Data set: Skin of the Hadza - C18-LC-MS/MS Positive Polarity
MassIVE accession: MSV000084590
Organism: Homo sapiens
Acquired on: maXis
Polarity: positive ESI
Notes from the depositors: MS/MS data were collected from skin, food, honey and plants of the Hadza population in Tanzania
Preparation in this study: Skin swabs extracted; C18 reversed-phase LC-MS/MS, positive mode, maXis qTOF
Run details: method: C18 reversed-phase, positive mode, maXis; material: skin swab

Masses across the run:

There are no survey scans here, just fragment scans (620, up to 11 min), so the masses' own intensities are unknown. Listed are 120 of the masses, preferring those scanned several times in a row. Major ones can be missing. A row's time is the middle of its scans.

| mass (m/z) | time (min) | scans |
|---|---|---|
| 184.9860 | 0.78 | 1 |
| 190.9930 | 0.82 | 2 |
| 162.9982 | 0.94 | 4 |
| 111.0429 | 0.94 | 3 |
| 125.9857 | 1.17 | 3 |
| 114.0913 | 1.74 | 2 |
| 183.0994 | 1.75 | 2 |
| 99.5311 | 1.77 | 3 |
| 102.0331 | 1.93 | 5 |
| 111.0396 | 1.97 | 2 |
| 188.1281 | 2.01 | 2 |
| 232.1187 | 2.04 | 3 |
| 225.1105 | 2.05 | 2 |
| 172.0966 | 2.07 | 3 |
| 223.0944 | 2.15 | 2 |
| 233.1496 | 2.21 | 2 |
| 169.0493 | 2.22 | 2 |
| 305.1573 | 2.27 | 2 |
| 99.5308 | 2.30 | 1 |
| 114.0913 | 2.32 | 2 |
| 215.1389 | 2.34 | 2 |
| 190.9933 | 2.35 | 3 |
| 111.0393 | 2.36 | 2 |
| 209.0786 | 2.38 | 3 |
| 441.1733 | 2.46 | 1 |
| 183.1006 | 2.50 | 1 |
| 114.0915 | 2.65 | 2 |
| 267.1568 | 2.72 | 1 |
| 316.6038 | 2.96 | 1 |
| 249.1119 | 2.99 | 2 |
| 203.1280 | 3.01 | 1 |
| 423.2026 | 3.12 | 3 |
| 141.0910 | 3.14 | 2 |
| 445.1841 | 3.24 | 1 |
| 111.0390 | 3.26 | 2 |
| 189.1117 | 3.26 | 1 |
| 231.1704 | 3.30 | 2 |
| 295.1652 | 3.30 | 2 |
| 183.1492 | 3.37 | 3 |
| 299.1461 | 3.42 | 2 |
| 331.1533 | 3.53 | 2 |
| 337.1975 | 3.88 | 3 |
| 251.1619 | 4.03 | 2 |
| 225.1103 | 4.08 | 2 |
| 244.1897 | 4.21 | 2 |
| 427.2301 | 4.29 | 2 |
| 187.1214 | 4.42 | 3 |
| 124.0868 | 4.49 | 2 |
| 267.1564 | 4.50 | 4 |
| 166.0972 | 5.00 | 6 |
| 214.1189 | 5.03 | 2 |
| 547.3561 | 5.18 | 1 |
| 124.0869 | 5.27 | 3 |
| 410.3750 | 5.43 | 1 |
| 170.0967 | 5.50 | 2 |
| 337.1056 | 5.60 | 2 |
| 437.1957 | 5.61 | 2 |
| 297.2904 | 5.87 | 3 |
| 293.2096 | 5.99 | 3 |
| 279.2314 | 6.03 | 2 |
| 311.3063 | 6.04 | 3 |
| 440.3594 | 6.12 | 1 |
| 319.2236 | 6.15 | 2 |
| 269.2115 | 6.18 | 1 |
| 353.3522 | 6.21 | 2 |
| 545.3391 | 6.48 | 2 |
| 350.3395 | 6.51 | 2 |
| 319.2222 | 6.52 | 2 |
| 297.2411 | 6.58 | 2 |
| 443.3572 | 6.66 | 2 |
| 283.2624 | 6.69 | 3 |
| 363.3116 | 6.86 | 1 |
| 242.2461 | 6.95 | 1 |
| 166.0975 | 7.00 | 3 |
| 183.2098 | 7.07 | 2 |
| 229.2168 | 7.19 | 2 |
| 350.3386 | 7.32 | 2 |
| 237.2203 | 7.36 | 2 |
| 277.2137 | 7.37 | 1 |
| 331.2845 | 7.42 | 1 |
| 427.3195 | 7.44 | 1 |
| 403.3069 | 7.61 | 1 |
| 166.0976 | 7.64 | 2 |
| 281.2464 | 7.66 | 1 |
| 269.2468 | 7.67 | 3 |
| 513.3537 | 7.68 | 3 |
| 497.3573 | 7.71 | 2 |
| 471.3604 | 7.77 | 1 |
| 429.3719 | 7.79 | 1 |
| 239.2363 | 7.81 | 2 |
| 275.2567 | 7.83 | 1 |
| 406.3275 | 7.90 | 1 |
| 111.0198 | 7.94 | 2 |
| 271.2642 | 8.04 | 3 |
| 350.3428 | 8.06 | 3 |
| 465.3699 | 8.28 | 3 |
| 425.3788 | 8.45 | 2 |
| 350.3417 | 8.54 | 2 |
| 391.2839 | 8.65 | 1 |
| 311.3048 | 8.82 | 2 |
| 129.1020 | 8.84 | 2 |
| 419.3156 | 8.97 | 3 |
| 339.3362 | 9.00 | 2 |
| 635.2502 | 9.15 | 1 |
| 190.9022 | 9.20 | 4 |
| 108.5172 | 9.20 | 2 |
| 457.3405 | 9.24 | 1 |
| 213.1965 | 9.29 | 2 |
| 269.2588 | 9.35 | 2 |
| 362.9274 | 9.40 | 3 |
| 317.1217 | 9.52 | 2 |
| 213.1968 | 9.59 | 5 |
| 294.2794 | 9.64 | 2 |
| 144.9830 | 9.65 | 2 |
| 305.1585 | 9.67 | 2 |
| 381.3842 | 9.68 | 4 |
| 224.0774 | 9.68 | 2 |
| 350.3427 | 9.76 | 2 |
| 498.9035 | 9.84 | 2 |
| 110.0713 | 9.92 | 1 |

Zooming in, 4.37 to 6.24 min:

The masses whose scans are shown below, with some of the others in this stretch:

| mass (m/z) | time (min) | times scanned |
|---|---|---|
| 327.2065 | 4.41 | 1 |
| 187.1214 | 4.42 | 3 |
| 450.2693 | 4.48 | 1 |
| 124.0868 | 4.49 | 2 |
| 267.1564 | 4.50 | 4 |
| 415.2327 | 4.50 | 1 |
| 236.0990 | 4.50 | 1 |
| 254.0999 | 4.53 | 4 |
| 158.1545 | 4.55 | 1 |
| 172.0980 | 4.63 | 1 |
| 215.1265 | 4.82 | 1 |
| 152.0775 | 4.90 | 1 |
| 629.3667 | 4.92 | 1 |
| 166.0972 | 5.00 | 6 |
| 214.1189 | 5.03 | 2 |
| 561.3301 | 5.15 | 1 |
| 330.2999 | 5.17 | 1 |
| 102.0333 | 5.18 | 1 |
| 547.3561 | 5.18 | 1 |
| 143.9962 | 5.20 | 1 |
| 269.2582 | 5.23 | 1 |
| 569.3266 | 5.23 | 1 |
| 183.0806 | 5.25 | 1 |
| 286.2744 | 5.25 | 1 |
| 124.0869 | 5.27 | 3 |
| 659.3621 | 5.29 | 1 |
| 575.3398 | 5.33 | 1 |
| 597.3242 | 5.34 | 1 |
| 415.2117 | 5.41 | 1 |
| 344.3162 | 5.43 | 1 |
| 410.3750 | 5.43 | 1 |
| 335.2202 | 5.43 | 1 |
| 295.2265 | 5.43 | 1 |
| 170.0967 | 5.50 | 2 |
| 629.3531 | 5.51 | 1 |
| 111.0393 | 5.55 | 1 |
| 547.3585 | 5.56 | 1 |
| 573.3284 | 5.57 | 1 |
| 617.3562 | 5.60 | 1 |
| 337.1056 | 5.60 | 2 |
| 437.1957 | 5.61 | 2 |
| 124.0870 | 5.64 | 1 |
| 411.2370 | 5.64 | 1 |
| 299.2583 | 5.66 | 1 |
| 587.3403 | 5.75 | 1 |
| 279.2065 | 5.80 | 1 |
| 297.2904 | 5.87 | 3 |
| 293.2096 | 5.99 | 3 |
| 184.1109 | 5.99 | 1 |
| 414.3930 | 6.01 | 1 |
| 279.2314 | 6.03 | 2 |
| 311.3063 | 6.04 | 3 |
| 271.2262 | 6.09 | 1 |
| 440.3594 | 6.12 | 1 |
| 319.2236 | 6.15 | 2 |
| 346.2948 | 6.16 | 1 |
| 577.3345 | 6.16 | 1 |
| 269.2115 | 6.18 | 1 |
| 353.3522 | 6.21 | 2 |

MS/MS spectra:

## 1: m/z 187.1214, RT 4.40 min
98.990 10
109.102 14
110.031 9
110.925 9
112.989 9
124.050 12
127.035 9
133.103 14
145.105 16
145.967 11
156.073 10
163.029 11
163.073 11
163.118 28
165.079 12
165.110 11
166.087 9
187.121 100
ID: Best ion formula, uncertain: C10H16N2Na+. This ion alone may not settle the call.

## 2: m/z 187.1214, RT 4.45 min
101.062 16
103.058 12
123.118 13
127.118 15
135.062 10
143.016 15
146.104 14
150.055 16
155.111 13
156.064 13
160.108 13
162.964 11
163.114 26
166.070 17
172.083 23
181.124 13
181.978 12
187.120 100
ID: Composition C10H16N2Na+; not identified further. This ion alone may not settle the call. Much of the strong signal is not assigned to this ion.

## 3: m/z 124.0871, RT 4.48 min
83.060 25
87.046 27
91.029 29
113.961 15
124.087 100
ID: Best ion formula, uncertain: C6H10N3+.

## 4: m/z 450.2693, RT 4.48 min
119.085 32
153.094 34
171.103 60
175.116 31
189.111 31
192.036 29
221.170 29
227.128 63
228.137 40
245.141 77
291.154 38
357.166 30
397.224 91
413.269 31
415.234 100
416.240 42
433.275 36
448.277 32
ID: Mass differences fit H2O + NH3 to 415.234.

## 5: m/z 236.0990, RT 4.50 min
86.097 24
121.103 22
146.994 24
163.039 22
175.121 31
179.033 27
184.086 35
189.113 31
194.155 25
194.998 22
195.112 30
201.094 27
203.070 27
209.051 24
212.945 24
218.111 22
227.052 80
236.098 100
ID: Small ions: 86.097 C5H12N+. Often a marker: 86.097 (leucine or isoleucine immonium); isomers are possible.

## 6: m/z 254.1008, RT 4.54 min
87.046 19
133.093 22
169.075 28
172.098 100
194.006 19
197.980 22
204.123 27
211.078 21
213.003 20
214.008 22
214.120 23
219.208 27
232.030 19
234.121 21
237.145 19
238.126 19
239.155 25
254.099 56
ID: Small ions: 87.046 C4H7O2+.

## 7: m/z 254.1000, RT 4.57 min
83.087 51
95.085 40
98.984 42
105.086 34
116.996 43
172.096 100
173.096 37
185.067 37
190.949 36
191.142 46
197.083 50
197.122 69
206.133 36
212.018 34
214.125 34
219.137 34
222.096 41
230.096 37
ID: Small ions: 83.087 C6H11+.

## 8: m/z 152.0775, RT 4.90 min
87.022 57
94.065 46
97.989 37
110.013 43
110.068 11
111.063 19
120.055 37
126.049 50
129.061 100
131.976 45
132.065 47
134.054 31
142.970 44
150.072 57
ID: Mass differences fit C2H2O to 110.068.

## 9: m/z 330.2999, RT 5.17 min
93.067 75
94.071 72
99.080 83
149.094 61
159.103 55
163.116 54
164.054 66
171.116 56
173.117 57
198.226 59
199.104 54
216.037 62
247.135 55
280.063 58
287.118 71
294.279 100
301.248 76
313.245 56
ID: Best ion formula, uncertain: C19H40NO3+. Much of the strong signal is not assigned to this ion.

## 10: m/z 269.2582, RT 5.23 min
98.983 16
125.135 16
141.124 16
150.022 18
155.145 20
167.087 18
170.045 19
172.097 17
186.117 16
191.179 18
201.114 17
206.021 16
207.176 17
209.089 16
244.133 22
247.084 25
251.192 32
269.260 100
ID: No confident match or formula.

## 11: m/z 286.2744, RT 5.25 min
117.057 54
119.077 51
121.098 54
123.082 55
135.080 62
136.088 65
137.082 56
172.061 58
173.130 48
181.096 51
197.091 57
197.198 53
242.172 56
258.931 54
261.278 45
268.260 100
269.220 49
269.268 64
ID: Best ion formula, uncertain: C17H36NO2+. Much of the strong signal is not assigned to this ion.

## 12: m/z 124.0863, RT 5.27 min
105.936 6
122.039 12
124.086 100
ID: Best ion formula, uncertain: C6H10N3+. A better scan would help confirm this.

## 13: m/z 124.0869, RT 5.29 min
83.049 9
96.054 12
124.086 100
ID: Best ion formula, uncertain: C6H10N3+. A better scan would help confirm this.

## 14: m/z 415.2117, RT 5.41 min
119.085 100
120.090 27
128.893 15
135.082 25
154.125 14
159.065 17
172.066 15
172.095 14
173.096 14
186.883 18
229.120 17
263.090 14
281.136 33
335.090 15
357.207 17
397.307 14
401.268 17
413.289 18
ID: Best ion formula, uncertain: C24H31O6+. Much of the strong signal is not assigned to this ion.

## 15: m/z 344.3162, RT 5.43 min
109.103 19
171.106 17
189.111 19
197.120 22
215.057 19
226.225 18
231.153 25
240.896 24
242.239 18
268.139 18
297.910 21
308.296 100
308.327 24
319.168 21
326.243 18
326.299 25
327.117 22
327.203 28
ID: Best ion formula, uncertain: C20H42NO3+. Much of the strong signal is not assigned to this ion.

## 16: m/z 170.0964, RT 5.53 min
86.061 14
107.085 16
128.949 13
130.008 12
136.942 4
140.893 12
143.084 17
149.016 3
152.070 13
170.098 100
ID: Composition C12H12N+; not identified further. A better scan would help confirm this.

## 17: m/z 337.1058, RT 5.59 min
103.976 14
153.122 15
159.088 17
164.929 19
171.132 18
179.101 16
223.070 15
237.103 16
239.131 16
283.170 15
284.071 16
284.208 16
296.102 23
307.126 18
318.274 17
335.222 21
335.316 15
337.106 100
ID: Best ion formula, uncertain: C18H18NaO5+. This ion alone may not settle the call. Much of the strong signal is not assigned to this ion.

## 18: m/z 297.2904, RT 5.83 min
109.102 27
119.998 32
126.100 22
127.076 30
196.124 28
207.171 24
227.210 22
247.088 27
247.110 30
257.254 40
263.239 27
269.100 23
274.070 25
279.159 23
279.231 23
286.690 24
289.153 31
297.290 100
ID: Best ion formula, uncertain: C18H37N2O+. A better scan would help confirm this. Much of the strong signal is not assigned to this ion.

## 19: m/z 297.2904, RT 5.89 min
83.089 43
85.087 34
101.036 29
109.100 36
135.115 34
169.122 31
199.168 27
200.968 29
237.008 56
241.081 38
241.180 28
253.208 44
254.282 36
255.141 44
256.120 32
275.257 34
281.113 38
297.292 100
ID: Best ion formula, uncertain: C18H37N2O+. A better scan would help confirm this. Much of the strong signal is not assigned to this ion.

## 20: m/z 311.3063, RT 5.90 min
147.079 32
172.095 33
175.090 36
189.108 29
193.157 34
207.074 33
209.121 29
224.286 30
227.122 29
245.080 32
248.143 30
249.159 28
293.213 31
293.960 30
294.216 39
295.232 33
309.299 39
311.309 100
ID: Best ion formula, uncertain: C19H39N2O+. A better scan would help confirm this. Much of the strong signal is not assigned to this ion.

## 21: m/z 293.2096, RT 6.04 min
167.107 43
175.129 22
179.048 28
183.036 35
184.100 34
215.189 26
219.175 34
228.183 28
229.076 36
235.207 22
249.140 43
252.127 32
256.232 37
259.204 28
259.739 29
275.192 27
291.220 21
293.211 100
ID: Best ion formula, uncertain: C16H30NaO3+. This ion alone may not settle the call.

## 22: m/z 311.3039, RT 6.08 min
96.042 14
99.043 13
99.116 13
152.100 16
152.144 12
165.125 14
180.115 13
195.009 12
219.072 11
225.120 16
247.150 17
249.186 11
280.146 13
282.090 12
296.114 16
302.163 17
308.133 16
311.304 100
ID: Best ion formula, uncertain: C19H39N2O+. A better scan would help confirm this. Much of the strong signal is not assigned to this ion.

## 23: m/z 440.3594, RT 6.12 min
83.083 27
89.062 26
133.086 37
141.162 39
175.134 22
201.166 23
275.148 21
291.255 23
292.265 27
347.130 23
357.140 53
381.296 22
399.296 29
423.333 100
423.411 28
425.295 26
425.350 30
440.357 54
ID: Best ion formula, uncertain: C22H50NO7+. A better scan would help confirm this. Much of the strong signal is not assigned to this ion.

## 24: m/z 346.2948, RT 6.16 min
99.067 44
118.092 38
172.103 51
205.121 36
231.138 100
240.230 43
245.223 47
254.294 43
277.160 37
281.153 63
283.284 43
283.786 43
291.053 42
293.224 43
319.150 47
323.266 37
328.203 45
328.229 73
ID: Not annotated.

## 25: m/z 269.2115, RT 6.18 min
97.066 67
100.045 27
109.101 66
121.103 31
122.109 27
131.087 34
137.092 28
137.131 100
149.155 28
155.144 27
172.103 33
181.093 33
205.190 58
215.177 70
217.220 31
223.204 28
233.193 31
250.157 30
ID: Best ion formula, uncertain: C16H29O3+. Much of the strong signal is not assigned to this ion.

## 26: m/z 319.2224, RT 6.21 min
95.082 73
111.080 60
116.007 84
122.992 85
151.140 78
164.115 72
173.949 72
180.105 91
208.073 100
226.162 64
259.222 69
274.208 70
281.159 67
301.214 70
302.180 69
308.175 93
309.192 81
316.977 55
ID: Mass differences fit H2O to 301.214.

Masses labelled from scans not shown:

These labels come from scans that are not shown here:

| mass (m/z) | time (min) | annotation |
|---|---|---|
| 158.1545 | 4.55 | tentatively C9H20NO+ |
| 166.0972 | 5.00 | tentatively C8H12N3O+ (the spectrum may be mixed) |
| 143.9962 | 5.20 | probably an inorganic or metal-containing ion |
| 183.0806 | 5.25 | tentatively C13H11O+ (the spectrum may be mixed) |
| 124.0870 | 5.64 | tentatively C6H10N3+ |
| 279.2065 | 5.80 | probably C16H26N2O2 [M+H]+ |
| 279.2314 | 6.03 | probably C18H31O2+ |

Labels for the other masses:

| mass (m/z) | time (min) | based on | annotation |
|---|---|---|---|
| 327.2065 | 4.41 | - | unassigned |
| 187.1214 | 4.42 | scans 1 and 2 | tentatively C10H16N2Na+ |
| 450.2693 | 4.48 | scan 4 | unassigned |
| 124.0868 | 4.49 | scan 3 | tentatively C6H10N3+ |
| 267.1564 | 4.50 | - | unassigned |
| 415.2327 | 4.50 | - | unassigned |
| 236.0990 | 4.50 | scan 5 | unassigned |
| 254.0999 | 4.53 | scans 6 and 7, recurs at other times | unassigned (perhaps background, or a peak's tail) |
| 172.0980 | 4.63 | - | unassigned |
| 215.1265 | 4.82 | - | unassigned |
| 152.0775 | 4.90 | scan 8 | unassigned |
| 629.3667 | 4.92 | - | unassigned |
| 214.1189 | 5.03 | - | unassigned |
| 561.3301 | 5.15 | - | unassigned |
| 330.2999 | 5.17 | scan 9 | tentatively C19H40NO3+ (the spectrum may be mixed) |
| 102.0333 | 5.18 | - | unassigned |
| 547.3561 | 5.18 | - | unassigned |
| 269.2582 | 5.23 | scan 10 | unassigned |
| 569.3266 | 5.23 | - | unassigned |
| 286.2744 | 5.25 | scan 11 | tentatively C17H36NO2+ (the spectrum may be mixed) |
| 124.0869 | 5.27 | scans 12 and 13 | tentatively C6H10N3+ |
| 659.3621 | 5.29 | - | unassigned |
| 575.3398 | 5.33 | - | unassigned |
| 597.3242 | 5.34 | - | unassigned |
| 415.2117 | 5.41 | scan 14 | tentatively C24H31O6+ (the spectrum may be mixed) |
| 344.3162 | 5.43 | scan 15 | tentatively C20H42NO3+ (the spectrum may be mixed) |
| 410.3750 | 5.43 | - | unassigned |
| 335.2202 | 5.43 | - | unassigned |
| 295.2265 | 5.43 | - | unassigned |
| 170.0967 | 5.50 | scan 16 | probably C12H12N+ |
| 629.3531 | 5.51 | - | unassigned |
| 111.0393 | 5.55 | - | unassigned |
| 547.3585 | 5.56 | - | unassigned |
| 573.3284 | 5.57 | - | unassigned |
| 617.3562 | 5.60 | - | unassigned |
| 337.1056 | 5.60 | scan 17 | tentatively C18H18NaO5+ (the spectrum may be mixed) |
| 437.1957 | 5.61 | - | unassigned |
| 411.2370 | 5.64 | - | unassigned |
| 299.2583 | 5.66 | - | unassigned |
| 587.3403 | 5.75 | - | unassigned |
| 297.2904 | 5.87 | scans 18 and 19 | tentatively C18H37N2O+ (the spectrum may be mixed) |
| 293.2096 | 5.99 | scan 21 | tentatively C16H30NaO3+ |
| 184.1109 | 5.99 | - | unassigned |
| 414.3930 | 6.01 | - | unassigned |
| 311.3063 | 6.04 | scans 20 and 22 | tentatively C19H39N2O+ (the spectrum may be mixed) |
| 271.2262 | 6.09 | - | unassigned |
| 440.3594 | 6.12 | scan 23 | tentatively C22H50NO7+ (the spectrum may be mixed) |
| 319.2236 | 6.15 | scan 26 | unassigned |
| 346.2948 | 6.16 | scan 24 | unassigned |
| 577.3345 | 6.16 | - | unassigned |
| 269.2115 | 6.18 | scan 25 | tentatively C16H29O3+ (the spectrum may be mixed) |
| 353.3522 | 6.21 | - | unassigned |